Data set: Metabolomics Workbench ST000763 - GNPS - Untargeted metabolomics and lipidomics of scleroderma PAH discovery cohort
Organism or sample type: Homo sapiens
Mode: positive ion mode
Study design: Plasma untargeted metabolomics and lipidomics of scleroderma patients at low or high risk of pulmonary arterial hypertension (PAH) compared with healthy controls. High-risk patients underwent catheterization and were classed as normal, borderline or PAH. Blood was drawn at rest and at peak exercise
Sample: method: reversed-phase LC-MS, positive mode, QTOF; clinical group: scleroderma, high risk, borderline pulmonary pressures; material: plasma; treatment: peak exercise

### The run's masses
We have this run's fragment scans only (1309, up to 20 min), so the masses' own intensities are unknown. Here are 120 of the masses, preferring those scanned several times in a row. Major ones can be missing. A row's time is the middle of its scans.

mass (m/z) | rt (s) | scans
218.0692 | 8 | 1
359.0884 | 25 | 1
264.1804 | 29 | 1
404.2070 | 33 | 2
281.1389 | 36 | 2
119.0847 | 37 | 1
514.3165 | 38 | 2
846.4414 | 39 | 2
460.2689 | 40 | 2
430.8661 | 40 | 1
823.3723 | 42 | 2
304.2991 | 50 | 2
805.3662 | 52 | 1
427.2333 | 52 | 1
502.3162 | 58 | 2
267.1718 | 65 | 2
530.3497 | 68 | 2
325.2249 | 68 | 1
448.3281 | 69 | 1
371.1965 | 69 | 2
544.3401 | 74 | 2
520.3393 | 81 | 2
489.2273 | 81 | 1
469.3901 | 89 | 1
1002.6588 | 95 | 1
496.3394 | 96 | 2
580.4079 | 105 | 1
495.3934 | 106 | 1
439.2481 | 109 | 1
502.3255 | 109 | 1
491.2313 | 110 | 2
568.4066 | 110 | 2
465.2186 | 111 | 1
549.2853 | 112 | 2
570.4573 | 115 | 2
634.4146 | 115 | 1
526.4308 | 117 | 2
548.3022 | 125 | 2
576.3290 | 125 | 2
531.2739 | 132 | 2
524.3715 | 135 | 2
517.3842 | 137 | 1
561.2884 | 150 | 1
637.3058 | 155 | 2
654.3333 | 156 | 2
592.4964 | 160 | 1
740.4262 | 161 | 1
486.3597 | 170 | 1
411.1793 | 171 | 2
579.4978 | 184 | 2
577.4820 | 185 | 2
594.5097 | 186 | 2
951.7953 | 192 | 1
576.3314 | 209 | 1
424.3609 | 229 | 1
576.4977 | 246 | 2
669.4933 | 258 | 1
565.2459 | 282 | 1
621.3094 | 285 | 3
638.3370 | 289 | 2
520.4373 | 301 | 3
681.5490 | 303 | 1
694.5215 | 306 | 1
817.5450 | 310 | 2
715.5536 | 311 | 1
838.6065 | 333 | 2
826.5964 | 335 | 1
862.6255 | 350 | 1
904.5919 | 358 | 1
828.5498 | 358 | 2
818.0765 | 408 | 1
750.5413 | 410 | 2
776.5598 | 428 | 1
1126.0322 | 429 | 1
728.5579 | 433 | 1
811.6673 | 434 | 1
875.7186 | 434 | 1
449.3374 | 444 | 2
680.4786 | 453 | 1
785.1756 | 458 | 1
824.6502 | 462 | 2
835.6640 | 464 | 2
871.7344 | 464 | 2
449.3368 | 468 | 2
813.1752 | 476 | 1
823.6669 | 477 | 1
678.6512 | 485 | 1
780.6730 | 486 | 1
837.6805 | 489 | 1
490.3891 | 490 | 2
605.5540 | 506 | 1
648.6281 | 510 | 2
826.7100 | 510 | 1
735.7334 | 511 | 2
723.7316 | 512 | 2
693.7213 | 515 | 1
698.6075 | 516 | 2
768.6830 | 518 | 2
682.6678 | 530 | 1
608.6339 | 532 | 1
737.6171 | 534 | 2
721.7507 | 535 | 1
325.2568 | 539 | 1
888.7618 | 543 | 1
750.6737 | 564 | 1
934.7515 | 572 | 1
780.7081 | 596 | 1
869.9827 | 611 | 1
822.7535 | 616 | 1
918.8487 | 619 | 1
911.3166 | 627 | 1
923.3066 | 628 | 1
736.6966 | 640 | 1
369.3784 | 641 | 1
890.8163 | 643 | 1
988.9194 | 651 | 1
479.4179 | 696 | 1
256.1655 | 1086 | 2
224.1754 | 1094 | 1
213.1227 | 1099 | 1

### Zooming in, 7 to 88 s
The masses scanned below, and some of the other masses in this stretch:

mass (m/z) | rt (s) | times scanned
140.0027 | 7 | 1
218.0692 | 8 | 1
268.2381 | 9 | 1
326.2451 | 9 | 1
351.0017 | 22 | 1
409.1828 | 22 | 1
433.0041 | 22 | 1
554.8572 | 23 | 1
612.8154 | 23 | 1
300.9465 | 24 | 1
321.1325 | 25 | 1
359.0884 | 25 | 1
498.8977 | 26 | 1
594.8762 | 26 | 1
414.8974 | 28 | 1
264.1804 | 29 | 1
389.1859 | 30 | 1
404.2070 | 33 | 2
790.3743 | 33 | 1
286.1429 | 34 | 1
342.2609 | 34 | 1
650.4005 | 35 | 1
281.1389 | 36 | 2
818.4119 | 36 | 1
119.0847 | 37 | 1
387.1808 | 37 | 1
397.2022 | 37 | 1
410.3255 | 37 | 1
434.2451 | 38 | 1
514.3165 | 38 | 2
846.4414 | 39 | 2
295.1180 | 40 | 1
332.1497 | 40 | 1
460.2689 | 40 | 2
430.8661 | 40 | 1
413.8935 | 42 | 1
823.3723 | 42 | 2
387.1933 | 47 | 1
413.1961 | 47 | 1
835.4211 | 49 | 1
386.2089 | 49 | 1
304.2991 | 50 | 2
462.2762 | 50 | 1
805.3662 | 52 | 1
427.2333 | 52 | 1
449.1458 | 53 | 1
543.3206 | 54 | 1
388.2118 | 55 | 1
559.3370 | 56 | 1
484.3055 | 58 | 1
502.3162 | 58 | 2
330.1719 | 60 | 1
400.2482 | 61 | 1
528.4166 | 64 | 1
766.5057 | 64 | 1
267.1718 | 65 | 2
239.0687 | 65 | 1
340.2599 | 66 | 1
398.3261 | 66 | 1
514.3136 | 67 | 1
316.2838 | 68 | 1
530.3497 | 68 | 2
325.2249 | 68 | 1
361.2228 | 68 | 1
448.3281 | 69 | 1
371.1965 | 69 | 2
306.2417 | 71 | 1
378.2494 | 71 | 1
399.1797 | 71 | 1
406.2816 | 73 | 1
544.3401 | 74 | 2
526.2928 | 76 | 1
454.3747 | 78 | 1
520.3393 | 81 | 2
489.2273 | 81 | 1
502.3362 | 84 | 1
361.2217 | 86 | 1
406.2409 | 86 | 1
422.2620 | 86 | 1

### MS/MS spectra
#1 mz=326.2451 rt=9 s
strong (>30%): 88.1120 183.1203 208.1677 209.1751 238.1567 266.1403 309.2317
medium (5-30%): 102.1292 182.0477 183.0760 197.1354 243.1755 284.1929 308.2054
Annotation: Low-mass fragments fit 88.1120 C5H14N+. No confident formula. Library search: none.

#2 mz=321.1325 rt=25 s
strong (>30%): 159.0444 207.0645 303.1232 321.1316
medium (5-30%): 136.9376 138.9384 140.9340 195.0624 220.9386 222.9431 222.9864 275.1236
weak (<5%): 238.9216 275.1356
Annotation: [M+H]+ of C17H20O6: mycophenolic acid, COc1c(C)c2c(c(O)c1CC=C(C)CCC(=O)O)C(=O)OC2, or an isomer much like it. Class: Isocoumarans.
Peak assignments: 321.1316 = C17H21O6+ (precursor) | 303.1232 = C17H19O5+ (loss of H2O) | 207.0645 = C11H11O4+ | 159.0444 = C10H7O2+
Possible structures for C17H20O6 [M+H]+ (probability): mycophenolic acid, COc1c(C)c2c(c(O)c1CC=C(C)CCC(=O)O)C(=O)OC2, p=0.40 | CC(=CCc1c(O)c2c(c(C)c1CO)COC2=O)CCC(=O)O, p=0.09 | COc1c(C)c2c(c(O)c1CCC=CCCC(=O)O)C(=O)OC2, p=0.07 | COc1c(C)c2c(c(O)c1CCC1(C)CCC(=O)O1)C(=O)OC2, p=0.07 | COc1c(C)c2c(c3c1CCC(C)(CCC(=O)O)O3)C(=O)OC2, p=0.06 | other, p=0.31

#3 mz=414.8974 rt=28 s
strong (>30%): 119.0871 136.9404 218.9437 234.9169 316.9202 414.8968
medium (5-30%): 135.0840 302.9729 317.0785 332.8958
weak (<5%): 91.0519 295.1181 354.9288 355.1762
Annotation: Reads as inorganic or metal-containing ion. This scan alone may not settle the call.

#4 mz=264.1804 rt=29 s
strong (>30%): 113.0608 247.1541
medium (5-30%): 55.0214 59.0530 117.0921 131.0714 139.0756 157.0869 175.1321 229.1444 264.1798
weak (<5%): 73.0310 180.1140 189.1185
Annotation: C12H26NO5+; most likely C12H22O5 as [M+NH4]+. No structure assigned.
Peak assignments: 264.1798 = C12H26NO5+ (precursor) | 247.1541 = C12H23O5+ (loss of NH3) | 229.1444 = C12H21O4+ (loss of H2O + NH3) | 175.1321 = C9H19O3+ (loss of C3H7NO2) | 139.0756 = C8H11O2+ | 131.0714 = C6H11O3+ | 117.0921 = C6H13O2+ | 113.0608 = C6H9O2+

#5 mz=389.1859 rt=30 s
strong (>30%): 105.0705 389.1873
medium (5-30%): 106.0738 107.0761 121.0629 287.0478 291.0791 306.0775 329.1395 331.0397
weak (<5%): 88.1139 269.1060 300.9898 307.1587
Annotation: Tentative composition C24H25N2O3+.
Peak assignments: 389.1873 = C24H25N2O3+ (precursor) | 329.1395 = C22H19NO2+• | 307.1587 = C20H21NO2+• | 291.0791 = C17H11N2O3+ (loss of C7H14) | 105.0705 = C8H9+

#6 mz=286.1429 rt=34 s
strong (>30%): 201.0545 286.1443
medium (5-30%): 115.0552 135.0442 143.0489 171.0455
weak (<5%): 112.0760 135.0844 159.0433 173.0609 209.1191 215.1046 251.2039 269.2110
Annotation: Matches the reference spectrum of Piperine. Formula C17H19NO3, ion [M+H]+, structure O=C(C=CC=Cc1ccc2c(c1)OCO2)N1CCCCC1. (Alkaloids and derivatives).
Peak assignments: 286.1443 = C17H20NO3+ (precursor) | 201.0545 = C12H9O3+ (piece *C(=O)C=CC=Cc1ccc2c(c1)OCO2) | 173.0609 = C11H9O2+ (piece *C=CC=Cc1ccc2c(c1)OCO2) | 171.0455 = C11H7O2+ | 159.0433 = C10H7O2+ | 143.0489 = C10H7O+ | 135.0442 = C8H7O2+ | 115.0552 = C9H7+

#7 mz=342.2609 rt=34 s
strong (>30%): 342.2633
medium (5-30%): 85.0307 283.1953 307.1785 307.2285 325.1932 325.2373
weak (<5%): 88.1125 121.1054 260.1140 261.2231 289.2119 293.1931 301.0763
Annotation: Tentative composition C19H36NO4+. This scan alone may not settle the call.

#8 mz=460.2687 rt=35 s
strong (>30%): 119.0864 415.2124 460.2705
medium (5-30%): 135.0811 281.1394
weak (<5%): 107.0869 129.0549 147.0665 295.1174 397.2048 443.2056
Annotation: Tentative composition C26H38NO6+.
Peak assignments: 460.2705 = C26H38NO6+ (precursor) | 415.2124 = C24H31O6+ (loss of C2H7N) | 281.1394 = C15H21O5+ | 135.0811 = C9H11O+ | 119.0864 = C9H11+

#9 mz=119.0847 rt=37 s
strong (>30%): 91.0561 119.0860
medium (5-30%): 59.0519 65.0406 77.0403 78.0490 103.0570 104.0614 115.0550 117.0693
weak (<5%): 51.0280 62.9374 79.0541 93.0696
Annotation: Tentative composition C9H11+. Possibly formed in the source.

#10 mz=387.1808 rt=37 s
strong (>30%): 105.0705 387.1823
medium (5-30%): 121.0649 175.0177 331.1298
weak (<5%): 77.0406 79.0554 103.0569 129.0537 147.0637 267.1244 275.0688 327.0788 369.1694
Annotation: Tentatively Cc1ccc(C2OC3COC(c4ccc(C)cc4)OC3C(C(O)CO)O2)cc1 (C22H26O6, [M+H]+).
Peak assignments: 387.1823 = C22H27O6+ (precursor) | 369.1694 = C22H25O5+ (loss of H2O) | 267.1244 = C14H19O5+ | 121.0649 = C8H9O+ | 105.0705 = C8H9+
Possible structures for C22H26O6 [M+H]+ (probability): Cc1ccc(C2OC3COC(c4ccc(C)cc4)OC3C(C(O)CO)O2)cc1, p=0.51 | Cc1ccc(C2OCC(C(O)C(O)C3COC(c4ccc(C)cc4)O3)O2)cc1, p=0.05 | other, p=0.44

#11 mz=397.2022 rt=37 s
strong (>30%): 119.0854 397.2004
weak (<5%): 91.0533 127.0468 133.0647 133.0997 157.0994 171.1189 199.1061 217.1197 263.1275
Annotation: Composition C24H29O5+; not identified further. This scan alone may not settle the call.
Peak assignments: 397.2004 = C24H29O5+ (precursor) | 263.1275 = C15H19O4+ | 119.0854 = C9H11+ | 91.0533 = C7H7+

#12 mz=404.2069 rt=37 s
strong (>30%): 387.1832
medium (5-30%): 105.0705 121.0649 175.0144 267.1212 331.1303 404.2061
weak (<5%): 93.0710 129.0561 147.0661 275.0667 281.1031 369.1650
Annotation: Appears at about the same time as scan 10, and together they fit one molecule, C22H26O6, as [M+H]+ there and [M+NH4]+ here. The ion is then C22H30NO6+.
Peak assignments: 404.2061 = C22H30NO6+ (precursor) | 387.1832 = C22H27O6+ (loss of NH3) | 121.0649 = C8H9O+ | 105.0705 = C8H9+
Possible structures for C22H26O6 [M+NH4]+ (probability): Cc1ccc(C2OC3COC(c4ccc(C)cc4)OC3C(C(O)CO)O2)cc1, p=0.46 | other, p=0.54

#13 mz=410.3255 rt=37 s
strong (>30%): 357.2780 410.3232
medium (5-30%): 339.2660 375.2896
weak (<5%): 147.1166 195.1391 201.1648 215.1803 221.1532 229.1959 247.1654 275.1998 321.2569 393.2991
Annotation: [M+NH4]+ of C24H40O4: ChenoDeoxyCholic acid, CC(CCC(=O)O)C1CCC2C3C(O)CC4CC(O)CCC4(C)C3CCC12C, or an isomer much like it. Class: Steroids and steroid derivatives.
Peak assignments: 410.3232 = C24H44NO4+ (precursor) | 393.2991 = C24H41O4+ (loss of NH3) | 375.2896 = C24H39O3+ (loss of H2O + NH3) | 357.2780 = C24H37O2+ (loss of 2 H2O + NH3)

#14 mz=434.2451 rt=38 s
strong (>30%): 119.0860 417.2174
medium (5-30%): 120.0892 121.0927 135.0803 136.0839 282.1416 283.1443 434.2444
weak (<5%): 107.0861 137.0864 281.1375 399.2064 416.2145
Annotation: Tentative composition C26H32N3O3+. This scan alone may not settle the call.
Peak assignments: 434.2444 = C26H32N3O3+ (precursor) | 417.2174 = C26H29N2O3+ (loss of NH3) | 283.1443 = C17H19N2O2+ | 135.0803 = C9H11O+ | 119.0860 = C9H11+

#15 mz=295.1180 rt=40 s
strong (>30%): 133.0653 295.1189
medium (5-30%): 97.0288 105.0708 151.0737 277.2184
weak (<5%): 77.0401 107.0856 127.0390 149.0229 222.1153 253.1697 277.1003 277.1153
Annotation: Composition C15H19O6+; not identified further.
Peak assignments: 295.1189 = C15H19O6+ (precursor) | 149.0229 = C8H5O3+ | 133.0653 = C9H9O+ | 127.0390 = C6H7O3+ | 105.0708 = C8H9+ | 97.0288 = C5H5O2+

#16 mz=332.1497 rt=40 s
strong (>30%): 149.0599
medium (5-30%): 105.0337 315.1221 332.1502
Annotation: [M+NH4]+ of C18H18O5, probably Diethylene glycol dibenzoate, O=C(OCCOCCOC(=O)c1ccccc1)c1ccccc1. Class: Benzene and substituted derivatives.
Peak assignments: 332.1502 = C18H22NO5+ (precursor) | 315.1221 = C18H19O5+ (loss of NH3) | 149.0599 = C9H9O2+ (piece *CCOC(=O)c1ccccc1) | 105.0337 = C7H5O+ benzoyl
Possible structures for C18H18O5 [M+NH4]+ (probability): Diethylene glycol dibenzoate, O=C(OCCOCCOC(=O)c1ccccc1)c1ccccc1, p=0.87 | other, p=0.13

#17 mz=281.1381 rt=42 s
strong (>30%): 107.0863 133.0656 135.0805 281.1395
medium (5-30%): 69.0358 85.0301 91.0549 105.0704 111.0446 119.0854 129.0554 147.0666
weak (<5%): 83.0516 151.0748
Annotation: Composition C15H21O5+; not identified further.
Peak assignments: 281.1395 = C15H21O5+ (precursor) | 147.0666 = C6H11O4+ | 135.0805 = C9H11O+ | 133.0656 = C9H9O+ | 129.0554 = C6H9O3+ | 119.0854 = C9H11+ | 111.0446 = C6H7O2+ | 107.0863 = C8H11+ | 105.0704 = C8H9+ | 91.0549 = C7H7+

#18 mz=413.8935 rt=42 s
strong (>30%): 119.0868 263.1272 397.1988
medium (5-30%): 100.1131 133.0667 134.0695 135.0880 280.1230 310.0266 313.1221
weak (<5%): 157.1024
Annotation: Reads as inorganic or metal-containing ion. This scan alone may not settle the call.

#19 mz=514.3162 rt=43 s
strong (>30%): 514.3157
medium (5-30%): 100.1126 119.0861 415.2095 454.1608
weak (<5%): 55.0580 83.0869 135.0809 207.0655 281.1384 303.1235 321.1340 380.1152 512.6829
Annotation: Low-mass fragments fit 119.0861 C9H11+, 100.1126 C6H14N+. Candidate ion formulas, none certain: C30H44NO6+ 0.45. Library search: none.

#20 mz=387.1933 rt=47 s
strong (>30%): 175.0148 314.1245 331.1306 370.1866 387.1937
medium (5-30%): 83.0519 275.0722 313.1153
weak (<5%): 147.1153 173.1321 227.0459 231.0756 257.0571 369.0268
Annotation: Tentative composition C21H27N2O5+. This scan alone may not settle the call.
Peak assignments: 387.1937 = C21H27N2O5+ (precursor) | 331.1306 = C17H19N2O5+ (loss of C4H8) | 314.1245 = C17H18N2O4+• | 257.0571 = C13H9N2O4+ | 231.0756 = C12H11N2O3+ | 227.0459 = C12H7N2O3+

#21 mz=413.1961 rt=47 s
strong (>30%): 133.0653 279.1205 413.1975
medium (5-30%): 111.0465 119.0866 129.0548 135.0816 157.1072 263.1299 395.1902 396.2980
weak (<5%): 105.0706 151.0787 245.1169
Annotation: C24H29O6+; most likely C24H28O6 as [M+H]+. No structure assigned.
Peak assignments: 413.1975 = C24H29O6+ (precursor) | 263.1299 = C15H19O4+ | 135.0816 = C9H11O+ | 133.0653 = C9H9O+ | 129.0548 = C6H9O3+ | 119.0866 = C9H11+

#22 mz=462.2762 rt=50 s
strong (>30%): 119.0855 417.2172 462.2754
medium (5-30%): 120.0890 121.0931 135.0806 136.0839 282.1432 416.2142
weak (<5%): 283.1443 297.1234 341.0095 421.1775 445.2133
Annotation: Precursor loses C2H7N to 417.2172. Low-mass fragments fit 119.0855 C9H11+. No confident formula. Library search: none.

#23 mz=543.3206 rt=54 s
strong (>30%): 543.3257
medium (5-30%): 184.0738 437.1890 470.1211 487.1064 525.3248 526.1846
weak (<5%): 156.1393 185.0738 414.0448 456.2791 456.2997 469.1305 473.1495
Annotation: Low-mass fragments fit 156.1393 C9H18NO+. No confident formula. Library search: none.

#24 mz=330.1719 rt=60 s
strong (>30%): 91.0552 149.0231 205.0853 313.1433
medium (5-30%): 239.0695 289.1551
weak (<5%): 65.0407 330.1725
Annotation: [M+NH4]+ of C19H20O4: Benzyl butyl phthalate, CCCCOC(=O)c1ccccc1C(=O)OCc1ccccc1, or an isomer much like it. Class: Benzene and substituted derivatives.
Peak assignments: 330.1725 = C19H24NO4+ (precursor) | 313.1433 = C19H21O4+ (loss of NH3) | 205.0853 = C12H13O3+ | 149.0231 = C8H5O3+ | 91.0552 = C7H7+

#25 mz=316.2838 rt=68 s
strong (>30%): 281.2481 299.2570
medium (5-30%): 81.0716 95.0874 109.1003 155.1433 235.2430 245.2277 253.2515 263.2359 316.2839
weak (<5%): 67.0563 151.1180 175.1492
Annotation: C18H38NO3+; most likely C18H34O3 as [M+NH4]+. No structure assigned. Class: Fatty Acyls.
Peak assignments: 316.2839 = C18H38NO3+ (precursor) | 299.2570 = C18H35O3+ (loss of NH3) | 281.2481 = C18H33O2+ (loss of H2O + NH3) | 263.2359 = C18H31O+ (loss of 2 H2O + NH3) | 253.2515 = C17H33O+ (loss of CH5NO2) | 245.2277 = C18H29+ | 235.2430 = C17H31+ | 155.1433 = C10H19O+ | 109.1003 = C8H13+
Possible structures for C18H34O3 [M+NH4]+ (probability): 10-Oxooctadecanoic acid, CCCCCCCCC(=O)CCCCCCCCC(=O)O, p=0.19 | FA 18:1+1O, CCCCCCCCC1OC1CCCCCCCC(=O)O, p=0.13 | 9-Oxooctadecanoic acid, CCCCCCCCCC(=O)CCCCCCCC(=O)O, p=0.10 | 8-oxo-octadecanoic acid, CCCCCCCCCCC(=O)CCCCCCC(=O)O, p=0.03 | 12-Oxooctadecanoic acid, CCCCCCC(=O)CCCCCCCCCCC(=O)O, p=0.03 | other, p=0.52

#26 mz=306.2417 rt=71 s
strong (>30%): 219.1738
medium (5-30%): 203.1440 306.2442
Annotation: Composition C19H32NO2+; not identified further. Class: Benzene and substituted derivatives.
Peak assignments: 306.2442 = C19H32NO2+ (precursor) | 219.1738 = C15H23O+ (loss of C4H9NO) | 203.1440 = C14H19O+

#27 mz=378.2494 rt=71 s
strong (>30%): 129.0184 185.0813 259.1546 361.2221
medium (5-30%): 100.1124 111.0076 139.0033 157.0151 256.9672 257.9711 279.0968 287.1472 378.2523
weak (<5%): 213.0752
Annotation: Composition C18H36NO7+; not identified further. Class: Carboxylic acids and derivatives.
Peak assignments: 378.2523 = C18H36NO7+ (precursor) | 361.2221 = C18H33O7+ (loss of NH3) | 259.1546 = C13H23O5+ | 185.0813 = C9H13O4+ | 129.0184 = C5H5O4+ | 111.0076 = C5H3O3+

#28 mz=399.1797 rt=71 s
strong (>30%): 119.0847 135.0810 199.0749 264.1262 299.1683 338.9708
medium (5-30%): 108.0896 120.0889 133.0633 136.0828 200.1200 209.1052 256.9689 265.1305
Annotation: Tentative composition C18H32KO7+. This ion alone may not settle the call.

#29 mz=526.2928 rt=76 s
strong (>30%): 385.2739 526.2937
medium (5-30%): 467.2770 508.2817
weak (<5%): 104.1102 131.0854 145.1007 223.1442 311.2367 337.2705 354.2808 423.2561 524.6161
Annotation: Fragments are those of a lysophosphatidylethanolamine. Mass fits LPE 22:6, C27H44NO7P, as [M+H]+.
Peak assignments: 526.2937 = C27H45NO7P+ (precursor) | 508.2817 = C27H43NO6P+ (loss of H2O) | 467.2770 = C25H42NO5P+• | 385.2739 = C25H37O3+ | 354.2808 = C24H36NO+

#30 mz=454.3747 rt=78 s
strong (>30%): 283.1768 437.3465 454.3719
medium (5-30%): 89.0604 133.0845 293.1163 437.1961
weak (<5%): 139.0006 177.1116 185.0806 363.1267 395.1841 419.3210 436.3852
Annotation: C23H52NO7+; most likely C23H48O7 as [M+NH4]+. No structure assigned. Class: Organooxygen compounds.
Peak assignments: 454.3719 = C23H52NO7+ (precursor) | 437.3465 = C23H49O7+ (loss of NH3) | 283.1768 = C12H27O7+ | 185.0806 = C9H13O4+ | 177.1116 = C8H17O4+ | 89.0604 = C4H9O2+
Possible structures for C23H48O7 [M+NH4]+ (probability): CCCCCCCCCCCOCCOCCOCCOCCOCCOCCO, p=0.39 | CCCCCCCCCC(C)OCCOCCOCCOCCOCCOCCO (in silico), p=0.03 | other, p=0.58

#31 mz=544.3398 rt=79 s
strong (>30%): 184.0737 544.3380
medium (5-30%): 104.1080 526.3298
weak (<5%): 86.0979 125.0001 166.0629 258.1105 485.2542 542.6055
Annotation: Level 3: LPC 20:4 | C28H50NO7P | [M+H]+.
Peak assignments: 544.3380 = C28H51NO7P+ (precursor) | 526.3298 = C28H49NO6P+ (loss of H2O) | 184.0737 = C5H15NO4P+ | 125.0001 = C2H6O4P+ | 104.1080 = C5H14NO+

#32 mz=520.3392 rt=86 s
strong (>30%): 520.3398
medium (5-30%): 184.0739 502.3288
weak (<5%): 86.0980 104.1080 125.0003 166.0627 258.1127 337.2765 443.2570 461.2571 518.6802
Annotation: lysophosphatidylcholine; LPC 18:2; C26H50NO7P; [M+H]+.
Peak assignments: 520.3398 = C26H51NO7P+ (precursor) | 502.3288 = C26H49NO6P+ (loss of H2O) | 184.0739 = C5H15NO4P+ | 125.0003 = C2H6O4P+ | 104.1080 = C5H14NO+

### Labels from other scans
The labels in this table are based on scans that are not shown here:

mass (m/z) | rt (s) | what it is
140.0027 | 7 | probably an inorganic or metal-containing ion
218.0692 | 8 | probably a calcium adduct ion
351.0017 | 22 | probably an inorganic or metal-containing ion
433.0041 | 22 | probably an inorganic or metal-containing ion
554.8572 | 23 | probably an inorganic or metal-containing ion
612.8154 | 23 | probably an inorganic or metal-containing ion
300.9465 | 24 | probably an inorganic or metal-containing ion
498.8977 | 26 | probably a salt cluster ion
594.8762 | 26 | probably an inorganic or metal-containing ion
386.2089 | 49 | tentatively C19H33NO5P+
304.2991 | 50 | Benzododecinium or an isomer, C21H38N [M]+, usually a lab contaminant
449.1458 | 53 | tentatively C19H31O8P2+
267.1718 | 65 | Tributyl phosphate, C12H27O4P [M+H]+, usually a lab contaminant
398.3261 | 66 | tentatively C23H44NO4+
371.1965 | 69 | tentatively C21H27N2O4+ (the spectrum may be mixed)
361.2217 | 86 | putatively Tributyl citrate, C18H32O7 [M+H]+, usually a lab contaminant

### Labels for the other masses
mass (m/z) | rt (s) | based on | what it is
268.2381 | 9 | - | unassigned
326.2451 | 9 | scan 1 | unassigned
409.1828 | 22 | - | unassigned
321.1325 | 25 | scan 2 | mycophenolic acid or an isomer, C17H20O6 [M+H]+
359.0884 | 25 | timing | probably [M+K]+ of the molecule that gives 321.1325 (mycophenolic acid or an isomer)
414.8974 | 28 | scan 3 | probably an inorganic or metal-containing ion
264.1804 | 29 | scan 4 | probably C12H22O5 [M+NH4]+
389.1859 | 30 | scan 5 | tentatively C24H25N2O3+
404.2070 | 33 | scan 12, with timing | probably [M+NH4]+ of the molecule that gives 387.1808 (C22H26O6)
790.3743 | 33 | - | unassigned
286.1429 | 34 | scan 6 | putatively Piperine, C17H19NO3 [M+H]+
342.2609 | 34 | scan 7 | tentatively C19H36NO4+
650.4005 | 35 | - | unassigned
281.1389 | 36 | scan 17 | C15H21O5+
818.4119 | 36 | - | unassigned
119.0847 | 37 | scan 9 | tentatively C9H11+
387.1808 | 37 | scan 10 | tentatively Cc1ccc(C2OC3COC(c4ccc(C)cc4)OC3C(C(O)CO)O2)cc1, C22H26O6 [M+H]+
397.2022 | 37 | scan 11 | probably C24H29O5+
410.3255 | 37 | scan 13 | ChenoDeoxyCholic acid or an isomer, C24H40O4 [M+NH4]+
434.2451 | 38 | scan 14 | tentatively C26H32N3O3+
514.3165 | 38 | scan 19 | unassigned
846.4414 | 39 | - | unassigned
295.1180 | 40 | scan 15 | C15H19O6+
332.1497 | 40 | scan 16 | likely Diethylene glycol dibenzoate, C18H18O5 [M+NH4]+, usually a lab contaminant
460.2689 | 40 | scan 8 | tentatively C26H38NO6+
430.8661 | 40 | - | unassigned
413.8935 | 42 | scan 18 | probably an inorganic or metal-containing ion
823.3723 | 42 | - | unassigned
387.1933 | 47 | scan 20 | tentatively C21H27N2O5+
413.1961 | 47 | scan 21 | probably C24H28O6 [M+H]+
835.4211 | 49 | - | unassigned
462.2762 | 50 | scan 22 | unassigned
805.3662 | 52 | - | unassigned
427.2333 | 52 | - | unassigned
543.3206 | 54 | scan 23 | unassigned
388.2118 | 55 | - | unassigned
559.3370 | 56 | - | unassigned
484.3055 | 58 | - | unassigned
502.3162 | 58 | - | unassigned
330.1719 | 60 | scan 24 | Benzyl butyl phthalate or an isomer, C19H20O4 [M+NH4]+, usually a lab contaminant
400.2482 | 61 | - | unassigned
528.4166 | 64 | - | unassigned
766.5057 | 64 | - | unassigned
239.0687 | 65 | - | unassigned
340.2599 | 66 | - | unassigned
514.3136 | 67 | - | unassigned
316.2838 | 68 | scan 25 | probably C18H34O3 [M+NH4]+
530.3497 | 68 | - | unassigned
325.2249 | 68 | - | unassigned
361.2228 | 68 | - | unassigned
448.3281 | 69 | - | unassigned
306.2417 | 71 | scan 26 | C19H32NO2+
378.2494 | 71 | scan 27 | C18H36NO7+
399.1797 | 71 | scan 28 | tentatively C18H32KO7+
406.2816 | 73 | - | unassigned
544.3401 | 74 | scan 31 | LPC 20:4, C28H50NO7P [M+H]+
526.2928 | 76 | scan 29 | LPE 22:6, C27H44NO7P [M+H]+
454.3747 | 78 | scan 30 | probably C23H48O7 [M+NH4]+
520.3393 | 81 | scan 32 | LPC 18:2, C26H50NO7P [M+H]+
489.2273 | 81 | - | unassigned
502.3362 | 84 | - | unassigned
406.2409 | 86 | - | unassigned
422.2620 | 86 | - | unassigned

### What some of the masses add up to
- At 25 s, 2 masses probably come from one molecule, mycophenolic acid or an isomer (C17H20O6): 321.1325 [M+H]+ and 359.0884 [M+K]+.
- At 37 s, 2 masses probably come from one molecule, tentatively Cc1ccc(C2OC3COC(c4ccc(C)cc4)OC3C(C(O)CO)O2)cc1 (C22H26O6): 387.1808 [M+H]+ and 404.2070 [M+NH4]+.